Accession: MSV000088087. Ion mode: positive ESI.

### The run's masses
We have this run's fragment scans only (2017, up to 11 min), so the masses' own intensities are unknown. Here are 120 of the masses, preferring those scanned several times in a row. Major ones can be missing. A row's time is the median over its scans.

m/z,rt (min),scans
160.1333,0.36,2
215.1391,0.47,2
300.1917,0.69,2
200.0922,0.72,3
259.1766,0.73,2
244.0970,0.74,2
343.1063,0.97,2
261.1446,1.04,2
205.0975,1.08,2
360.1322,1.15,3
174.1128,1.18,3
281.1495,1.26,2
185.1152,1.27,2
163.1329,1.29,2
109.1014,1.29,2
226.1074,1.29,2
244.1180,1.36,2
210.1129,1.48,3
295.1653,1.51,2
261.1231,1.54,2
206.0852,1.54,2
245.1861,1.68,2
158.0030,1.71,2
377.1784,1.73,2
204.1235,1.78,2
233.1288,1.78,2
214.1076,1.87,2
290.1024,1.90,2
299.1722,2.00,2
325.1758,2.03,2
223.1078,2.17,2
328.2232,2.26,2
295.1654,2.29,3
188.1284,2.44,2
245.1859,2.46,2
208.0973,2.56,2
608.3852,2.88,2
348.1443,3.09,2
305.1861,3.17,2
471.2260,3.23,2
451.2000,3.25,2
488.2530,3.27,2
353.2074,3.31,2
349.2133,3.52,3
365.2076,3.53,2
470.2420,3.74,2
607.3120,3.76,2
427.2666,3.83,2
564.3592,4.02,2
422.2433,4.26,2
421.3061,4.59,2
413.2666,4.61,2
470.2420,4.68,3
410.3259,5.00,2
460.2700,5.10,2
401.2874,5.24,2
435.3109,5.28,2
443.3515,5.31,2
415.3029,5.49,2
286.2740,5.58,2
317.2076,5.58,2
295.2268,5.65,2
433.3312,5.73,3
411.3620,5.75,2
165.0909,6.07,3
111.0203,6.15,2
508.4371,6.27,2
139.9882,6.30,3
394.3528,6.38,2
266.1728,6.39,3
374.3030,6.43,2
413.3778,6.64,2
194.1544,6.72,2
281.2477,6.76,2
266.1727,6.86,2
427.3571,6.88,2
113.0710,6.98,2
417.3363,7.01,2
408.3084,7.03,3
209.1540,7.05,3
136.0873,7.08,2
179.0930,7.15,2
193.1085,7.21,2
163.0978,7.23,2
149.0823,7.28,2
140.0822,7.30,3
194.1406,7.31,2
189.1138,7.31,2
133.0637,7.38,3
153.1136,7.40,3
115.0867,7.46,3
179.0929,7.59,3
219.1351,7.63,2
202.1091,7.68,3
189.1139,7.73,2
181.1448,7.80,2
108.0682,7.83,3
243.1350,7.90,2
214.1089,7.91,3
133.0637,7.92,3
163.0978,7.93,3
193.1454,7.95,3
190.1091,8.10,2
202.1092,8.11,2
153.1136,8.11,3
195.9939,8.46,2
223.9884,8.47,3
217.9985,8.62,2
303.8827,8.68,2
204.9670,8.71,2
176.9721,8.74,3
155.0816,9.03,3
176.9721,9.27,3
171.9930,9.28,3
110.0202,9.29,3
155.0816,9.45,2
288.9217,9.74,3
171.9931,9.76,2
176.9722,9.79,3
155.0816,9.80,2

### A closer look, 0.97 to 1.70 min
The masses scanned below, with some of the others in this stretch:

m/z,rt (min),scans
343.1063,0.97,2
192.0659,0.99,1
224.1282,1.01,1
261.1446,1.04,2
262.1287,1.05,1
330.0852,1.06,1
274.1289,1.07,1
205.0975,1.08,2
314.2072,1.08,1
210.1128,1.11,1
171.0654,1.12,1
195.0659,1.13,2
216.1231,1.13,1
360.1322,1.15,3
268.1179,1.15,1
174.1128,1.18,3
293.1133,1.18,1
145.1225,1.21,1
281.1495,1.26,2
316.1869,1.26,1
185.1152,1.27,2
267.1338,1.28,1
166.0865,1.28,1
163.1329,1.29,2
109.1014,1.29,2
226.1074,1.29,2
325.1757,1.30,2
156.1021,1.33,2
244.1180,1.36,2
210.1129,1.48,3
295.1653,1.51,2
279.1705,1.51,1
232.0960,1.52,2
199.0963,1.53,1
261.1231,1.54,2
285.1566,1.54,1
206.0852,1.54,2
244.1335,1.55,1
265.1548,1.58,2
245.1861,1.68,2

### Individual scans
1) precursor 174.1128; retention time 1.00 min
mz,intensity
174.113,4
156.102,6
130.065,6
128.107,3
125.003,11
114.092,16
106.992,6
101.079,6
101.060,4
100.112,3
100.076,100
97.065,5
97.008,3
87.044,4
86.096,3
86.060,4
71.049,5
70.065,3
Likely formula C8H15NO3 ([M+H]+, ion C8H16NO3+).
Peak formulas, by exact mass:
  71.049 C4H7O+
  86.060 C4H8NO+
  97.065 C6H9O+
  100.076 C5H10NO+
  101.060 C5H9O2+
  114.092 C6H12NO+
  156.102 C8H14NO2+
  174.113 precursor

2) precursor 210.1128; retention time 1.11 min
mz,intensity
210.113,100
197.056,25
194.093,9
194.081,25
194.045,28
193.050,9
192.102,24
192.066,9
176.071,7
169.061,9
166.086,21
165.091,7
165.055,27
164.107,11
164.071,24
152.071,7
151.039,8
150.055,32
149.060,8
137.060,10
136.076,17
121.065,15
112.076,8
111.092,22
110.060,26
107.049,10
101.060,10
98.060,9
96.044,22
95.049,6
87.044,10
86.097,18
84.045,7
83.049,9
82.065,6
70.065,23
Ion formula C11H16NO3+; adduct and structure open.
Chance of each structure for C11H15NO3 [M+H]+:
  p-Lactophenetide, CCOc1ccc(NC(=O)C(C)O)cc1 (0.18)
  something else (0.82)
Peak formulas, by exact mass:
  70.065 C4H8N+
  82.065 C5H8N+
  83.049 C5H7O+
  84.045 C4H6NO+
  86.097 C5H12N+
  87.044 C4H7O2+
  95.049 C6H7O+
  96.044 C5H6NO+
  98.060 C5H8NO+
  101.060 C5H9O2+
  107.049 C7H7O+
  110.060 C6H8NO+
  112.076 C6H10NO+
  121.065 C8H9O+
  136.076 C8H10NO+
  137.060 C8H9O2+
  149.060 C9H9O2+
  150.055 C8H8NO2+
  151.039 C8H7O3+
  152.071 C8H10NO2+
  164.071 C9H10NO2+
  164.107 C10H14NO+
  165.055 C9H9O3+
  165.091 C10H13O2+
  166.086 C9H12NO2+
  176.071 C10H10NO2+
  192.102 C11H14NO2+
  194.081 C10H12NO3+
  210.113 precursor

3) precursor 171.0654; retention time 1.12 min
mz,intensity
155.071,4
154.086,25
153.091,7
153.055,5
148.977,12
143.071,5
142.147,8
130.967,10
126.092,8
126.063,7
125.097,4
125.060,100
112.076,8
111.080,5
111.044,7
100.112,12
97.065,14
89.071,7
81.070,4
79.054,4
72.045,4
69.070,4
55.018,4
Likely formula C8H10O4 ([M+H]+, ion C8H11O4+).
Peak formulas, by exact mass:
  55.018 C3H3O+
  79.054 C6H7+
  97.065 C6H9O+
  111.044 C6H7O2+
  125.060 C7H9O2+
  143.071 C7H11O3+
  153.055 C8H9O3+

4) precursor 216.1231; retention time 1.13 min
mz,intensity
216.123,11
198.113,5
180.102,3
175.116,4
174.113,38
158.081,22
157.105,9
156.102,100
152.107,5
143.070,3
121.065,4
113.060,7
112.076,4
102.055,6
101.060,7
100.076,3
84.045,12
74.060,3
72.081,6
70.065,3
Ion formula C10H18NO4+; adduct and structure open. Likely class: Carboxylic acids and derivatives.
Peak formulas, by exact mass:
  72.081 C4H10N+
  84.045 C4H6NO+
  101.060 C5H9O2+
  102.055 C4H8NO2+
  113.060 C6H9O2+
  121.065 C8H9O+
  152.107 C9H14NO+
  156.102 C8H14NO2+
  158.081 C7H12NO3+
  174.113 C8H16NO3+
  198.113 C10H16NO3+
  216.123 precursor

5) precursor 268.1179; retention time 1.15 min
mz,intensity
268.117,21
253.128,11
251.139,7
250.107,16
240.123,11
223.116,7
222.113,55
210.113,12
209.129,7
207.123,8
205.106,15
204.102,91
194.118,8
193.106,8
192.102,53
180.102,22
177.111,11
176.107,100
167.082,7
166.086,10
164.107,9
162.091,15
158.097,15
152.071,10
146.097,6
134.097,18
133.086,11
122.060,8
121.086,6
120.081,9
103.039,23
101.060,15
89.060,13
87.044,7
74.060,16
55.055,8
Ion formula C13H18NO5+; adduct and structure open.
Peak formulas, by exact mass:
  55.055 C4H7+
  74.060 C3H8NO+
  87.044 C4H7O2+
  89.060 C4H9O2+
  101.060 C5H9O2+
  103.039 C4H7O3+
  120.081 C8H10N+
  121.086 C5H13O3+
  122.060 C7H8NO+
  133.086 C6H13O3+
  134.097 C9H12N+
  146.097 C10H12N+
  152.071 C8H10NO2+
  158.097 C11H12N+
  162.091 C10H12NO+
  164.107 C10H14NO+
  166.086 C9H12NO2+
  176.107 C11H14NO+
  180.102 C10H14NO2+
  192.102 C11H14NO2+
  194.118 C11H16NO2+
  204.102 C12H14NO2+
  210.113 C11H16NO3+
  222.113 C12H16NO3+
  240.123 C12H18NO4+
  250.107 C13H16NO4+
  268.117 precursor

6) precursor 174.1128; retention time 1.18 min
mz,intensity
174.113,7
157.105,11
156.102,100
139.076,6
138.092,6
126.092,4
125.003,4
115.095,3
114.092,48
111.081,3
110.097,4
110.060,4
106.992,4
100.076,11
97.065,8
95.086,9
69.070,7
Ion formula C8H16NO3+; adduct and structure open. Possibly formed in the source.
Peak formulas, by exact mass:
  69.070 C5H9+
  95.086 C7H11+
  97.065 C6H9O+
  100.076 C5H10NO+
  110.097 C7H12N+
  114.092 C6H12NO+
  126.092 C7H12NO+
  138.092 C8H12NO+
  139.076 C8H11O2+
  156.102 C8H14NO2+
  174.113 precursor

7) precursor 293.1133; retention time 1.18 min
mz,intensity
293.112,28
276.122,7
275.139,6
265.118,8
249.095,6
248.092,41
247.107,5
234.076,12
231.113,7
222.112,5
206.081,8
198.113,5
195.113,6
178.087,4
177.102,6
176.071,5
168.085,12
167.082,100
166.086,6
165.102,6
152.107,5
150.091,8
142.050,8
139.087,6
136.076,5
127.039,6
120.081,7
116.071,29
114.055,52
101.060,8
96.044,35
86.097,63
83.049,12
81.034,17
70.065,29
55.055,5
Likely formula C14H16N2O5 ([M+H]+, ion C14H17N2O5+). Likely class: Carboxylic acids and derivatives.
Peak formulas, by exact mass:
  55.055 C4H7+
  70.065 C4H8N+
  81.034 C5H5O+
  83.049 C5H7O+
  86.097 C5H12N+
  96.044 C5H6NO+
  101.060 C5H9O2+
  114.055 C5H8NO2+
  116.071 C5H10NO2+
  120.081 C8H10N+
  127.039 C6H7O3+
  136.076 C8H10NO+
  139.087 C7H11N2O+
  142.050 C6H8NO3+
  150.091 C9H12NO+
  152.107 C9H14NO+
  165.102 C9H13N2O+
  166.086 C9H12NO2+
  167.082 C8H11N2O2+
  176.071 C10H10NO2+
  177.102 C10H13N2O+
  178.087 C10H12NO2+
  195.113 C10H15N2O2+
  206.081 C11H12NO3+
  222.112 C12H16NO3+
  231.113 C13H15N2O2+
  234.076 C12H12NO4+
  247.107 C13H15N2O3+
  248.092 C13H14NO4+
  265.118 C13H17N2O4+
  293.112 precursor

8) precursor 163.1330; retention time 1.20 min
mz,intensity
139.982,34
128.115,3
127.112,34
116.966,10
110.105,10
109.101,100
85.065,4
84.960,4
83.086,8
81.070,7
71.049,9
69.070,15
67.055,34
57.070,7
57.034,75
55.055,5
Likely formula C8H18O3 ([M+H]+, ion C8H19O3+).
Peak formulas, by exact mass:
  55.055 C4H7+
  57.034 C3H5O+
  57.070 C4H9+
  67.055 C5H7+
  69.070 C5H9+
  71.049 C4H7O+
  81.070 C6H9+
  83.086 C6H11+
  109.101 C8H13+
  127.112 C8H15O+

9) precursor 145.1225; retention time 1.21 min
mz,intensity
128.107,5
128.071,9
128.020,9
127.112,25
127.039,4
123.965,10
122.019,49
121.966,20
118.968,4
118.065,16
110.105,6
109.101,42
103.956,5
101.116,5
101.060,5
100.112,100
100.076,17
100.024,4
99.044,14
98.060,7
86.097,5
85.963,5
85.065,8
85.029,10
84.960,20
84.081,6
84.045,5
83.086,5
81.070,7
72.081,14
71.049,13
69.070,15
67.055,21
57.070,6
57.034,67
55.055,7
Likely formula C8H16O2 ([M+H]+, ion C8H17O2+). Some main peaks are unassigned, so the spectrum may be mixed.

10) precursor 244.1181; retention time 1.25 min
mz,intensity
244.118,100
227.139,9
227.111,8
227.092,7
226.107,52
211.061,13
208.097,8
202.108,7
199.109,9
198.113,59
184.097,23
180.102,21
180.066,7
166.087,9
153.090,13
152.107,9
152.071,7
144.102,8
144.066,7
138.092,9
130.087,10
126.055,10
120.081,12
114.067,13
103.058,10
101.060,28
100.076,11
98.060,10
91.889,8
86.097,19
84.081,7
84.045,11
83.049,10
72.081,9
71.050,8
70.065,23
Ion formula C11H18NO5+; adduct and structure open.
Peak formulas, by exact mass:
  70.065 C4H8N+
  71.050 C4H7O+
  72.081 C4H10N+
  83.049 C5H7O+
  84.045 C4H6NO+
  84.081 C5H10N+
  86.097 C5H12N+
  98.060 C5H8NO+
  100.076 C5H10NO+
  101.060 C5H9O2+
  120.081 C8H10N+
  126.055 C6H8NO2+
  130.087 C6H12NO2+
  138.092 C8H12NO+
  144.066 C6H10NO3+
  144.102 C7H14NO2+
  152.071 C8H10NO2+
  152.107 C9H14NO+
  153.090 C9H13O2+
  166.087 C9H12NO2+
  180.066 C9H10NO3+
  180.102 C10H14NO2+
  184.097 C9H14NO3+
  198.113 C10H16NO3+
  202.108 C9H16NO4+
  208.097 C11H14NO3+
  226.107 C11H16NO4+
  227.092 C11H15O5+
  244.118 precursor

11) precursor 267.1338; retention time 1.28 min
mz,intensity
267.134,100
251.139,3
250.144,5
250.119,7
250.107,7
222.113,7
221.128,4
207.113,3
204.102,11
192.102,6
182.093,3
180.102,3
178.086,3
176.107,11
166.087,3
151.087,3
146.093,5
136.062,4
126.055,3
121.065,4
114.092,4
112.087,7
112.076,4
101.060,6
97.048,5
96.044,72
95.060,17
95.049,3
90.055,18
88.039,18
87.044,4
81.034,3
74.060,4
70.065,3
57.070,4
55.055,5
Ion formula C13H19N2O4+; adduct and structure open.
Peak formulas, by exact mass:
  55.055 C4H7+
  57.070 C4H9+
  70.065 C4H8N+
  74.060 C3H8NO+
  81.034 C5H5O+
  87.044 C4H7O2+
  88.039 C3H6NO2+
  90.055 C3H8NO2+
  95.049 C6H7O+
  95.060 C5H7N2+
  96.044 C5H6NO+
  101.060 C5H9O2+
  112.076 C6H10NO+
  114.092 C6H12NO+
  121.065 C8H9O+
  126.055 C6H8NO2+
  151.087 C8H11N2O+
  166.087 C9H12NO2+
  176.107 C11H14NO+
  180.102 C10H14NO2+
  192.102 C11H14NO2+
  204.102 C12H14NO2+
  207.113 C11H15N2O2+
  221.128 C12H17N2O2+
  222.113 C12H16NO3+
  250.107 C13H16NO4+
  267.134 precursor

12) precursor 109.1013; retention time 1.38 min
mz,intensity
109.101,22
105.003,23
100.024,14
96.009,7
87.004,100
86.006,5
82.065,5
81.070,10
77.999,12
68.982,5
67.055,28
Ion formula C8H13+; adduct and structure open. Possibly formed in the source. Some main peaks are unassigned, so the spectrum may be mixed.

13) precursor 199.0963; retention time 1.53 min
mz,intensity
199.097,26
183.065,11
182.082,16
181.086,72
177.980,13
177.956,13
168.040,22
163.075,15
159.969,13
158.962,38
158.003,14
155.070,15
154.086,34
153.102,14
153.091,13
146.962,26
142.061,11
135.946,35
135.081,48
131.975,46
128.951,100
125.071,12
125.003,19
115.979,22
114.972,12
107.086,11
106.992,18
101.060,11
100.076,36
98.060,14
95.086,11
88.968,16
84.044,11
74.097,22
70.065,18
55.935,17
Losses from the precursor: H2O to 181.086, 2 H2O to 163.075, CH2O2 to 153.091, CH2O2 + H2O to 135.081. By mass alone: 155.070 C8H11O3+, 154.086 C8H12NO2+, 153.102 C8H13N2O+, 153.091 C9H13O2+, 142.061 C5H8N3O2+, 135.081 C9H11O+, 125.071 C6H9N2O+, 107.086 C8H11+, 101.060 C5H9O2+, 95.086 C7H11+, 70.065 C4H8N+. No formula scored well. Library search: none.

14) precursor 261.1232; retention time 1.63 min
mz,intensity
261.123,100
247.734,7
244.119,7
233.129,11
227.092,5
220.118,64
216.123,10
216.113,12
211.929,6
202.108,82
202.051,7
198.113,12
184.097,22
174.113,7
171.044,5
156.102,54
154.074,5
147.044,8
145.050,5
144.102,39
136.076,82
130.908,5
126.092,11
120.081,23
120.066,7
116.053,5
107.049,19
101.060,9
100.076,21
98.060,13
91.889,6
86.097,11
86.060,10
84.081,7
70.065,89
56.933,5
[M+H]+ of C14H16N2O3; a weak lead is cyclo(tyrosyl-prolyl), O=C1NC(Cc2ccc(O)cc2)C(=O)N2CCCC12 or something close to it. Likely class: Carboxylic acids and derivatives.
Peak formulas, by exact mass:
  70.065 C4H8N+
  84.081 C5H10N+
  86.060 C4H8NO+
  86.097 C5H12N+
  98.060 C5H8NO+
  100.076 C5H10NO+
  101.060 C5H9O2+
  107.049 C7H7O+
  120.066 C4H10NO3+
  120.081 C8H10N+
  126.092 C7H12NO+
  136.076 C8H10NO+
  147.044 C9H7O2+
  156.102 C8H14NO2+
  171.044 C11H7O2+
  184.097 C9H14NO3+
  202.051 C11H8NO3+
  233.129 C13H17N2O2+
  261.123 precursor

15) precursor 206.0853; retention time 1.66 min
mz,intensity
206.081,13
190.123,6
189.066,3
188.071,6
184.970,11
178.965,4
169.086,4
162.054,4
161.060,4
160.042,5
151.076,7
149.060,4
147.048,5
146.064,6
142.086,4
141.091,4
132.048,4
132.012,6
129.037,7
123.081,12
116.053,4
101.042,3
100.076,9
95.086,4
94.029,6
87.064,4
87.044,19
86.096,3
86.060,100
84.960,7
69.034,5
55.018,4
Best ion formula, uncertain: C8H16NO3S+. This scan alone may not settle the call.
Peak formulas, by exact mass:
  55.018 C3H3O+
  69.034 C4H5O+
  86.060 C4H8NO+
  87.044 C4H7O2+
  94.029 C5H4NO+
  100.076 C5H10NO+
  116.053 C5H10NS+
  123.081 C8H11O+
  129.037 C6H9OS+
  132.012 C4H6NO2S+
  146.064 C6H12NOS+
  147.048 C6H11O2S+
  160.042 C6H10NO2S+

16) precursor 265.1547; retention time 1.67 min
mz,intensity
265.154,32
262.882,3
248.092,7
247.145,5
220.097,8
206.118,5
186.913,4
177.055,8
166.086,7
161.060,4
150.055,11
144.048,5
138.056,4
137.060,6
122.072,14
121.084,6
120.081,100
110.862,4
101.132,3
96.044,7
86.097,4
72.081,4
Likely Phenylalanylvaline, CC(C)C(NC(=O)C(N)Cc1ccccc1)C(=O)O or a close isomer (C14H20N2O3, [M+H]+). Likely class: Carboxylic acids and derivatives.
Peak formulas, by exact mass:
  86.097 C5H12N+
  96.044 C5H6NO+
  120.081 C8H10N+
  137.060 C8H9O2+
  138.056 C7H8NO2+
  150.055 C8H8NO2+
  161.060 C10H9O2+
  166.086 C9H12NO2+
  177.055 C10H9O3+
  206.118 C12H16NO2+
  220.097 C12H14NO3+
  247.145 C14H19N2O2+
  265.154 precursor

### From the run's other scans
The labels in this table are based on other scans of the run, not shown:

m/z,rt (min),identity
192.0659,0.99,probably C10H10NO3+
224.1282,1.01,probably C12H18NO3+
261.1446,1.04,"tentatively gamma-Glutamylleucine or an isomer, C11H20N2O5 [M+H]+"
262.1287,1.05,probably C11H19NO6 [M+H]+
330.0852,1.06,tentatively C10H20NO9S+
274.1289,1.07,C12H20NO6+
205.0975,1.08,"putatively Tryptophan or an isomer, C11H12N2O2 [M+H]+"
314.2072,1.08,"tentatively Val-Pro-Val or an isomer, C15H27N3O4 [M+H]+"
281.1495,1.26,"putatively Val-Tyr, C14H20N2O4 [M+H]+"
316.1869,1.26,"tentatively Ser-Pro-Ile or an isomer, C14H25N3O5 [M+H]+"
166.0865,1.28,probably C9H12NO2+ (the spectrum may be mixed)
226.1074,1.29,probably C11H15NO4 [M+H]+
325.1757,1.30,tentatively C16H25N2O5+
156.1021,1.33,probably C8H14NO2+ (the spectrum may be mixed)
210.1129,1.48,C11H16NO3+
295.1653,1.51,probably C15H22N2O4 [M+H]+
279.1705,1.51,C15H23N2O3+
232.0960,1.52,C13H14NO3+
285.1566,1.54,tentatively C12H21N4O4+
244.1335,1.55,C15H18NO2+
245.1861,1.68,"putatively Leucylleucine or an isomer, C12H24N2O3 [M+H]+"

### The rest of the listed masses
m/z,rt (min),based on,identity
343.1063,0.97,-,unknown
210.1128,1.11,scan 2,C11H16NO3+
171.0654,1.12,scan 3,probably C8H10O4 [M+H]+
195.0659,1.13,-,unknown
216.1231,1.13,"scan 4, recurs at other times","C10H18NO4+ (perhaps background, or a peak's tail)"
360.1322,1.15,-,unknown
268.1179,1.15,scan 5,C13H18NO5+
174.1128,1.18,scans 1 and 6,probably C8H15NO3 [M+H]+
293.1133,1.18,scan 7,probably C14H16N2O5 [M+H]+
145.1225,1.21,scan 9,probably C8H16O2 [M+H]+ (the spectrum may be mixed)
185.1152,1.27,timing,probably [M+Na]+ of the molecule that gives 163.1329 (C8H18O3)
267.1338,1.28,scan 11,C13H19N2O4+
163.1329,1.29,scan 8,probably C8H18O3 [M+H]+
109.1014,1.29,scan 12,probably C8H13+ (the spectrum may be mixed)
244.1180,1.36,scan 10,C11H18NO5+
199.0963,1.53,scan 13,unknown
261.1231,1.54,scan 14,"tentatively cyclo(tyrosyl-prolyl) or an isomer, C14H16N2O3 [M+H]+"
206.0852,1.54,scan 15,tentatively C8H16NO3S+
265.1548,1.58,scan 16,"likely Phenylalanylvaline or an isomer, C14H20N2O3 [M+H]+"

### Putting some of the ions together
- At 1.29 min, 2 masses probably come from one molecule, C8H18O3: 163.1329 [M+H]+ and 185.1152 [M+Na]+.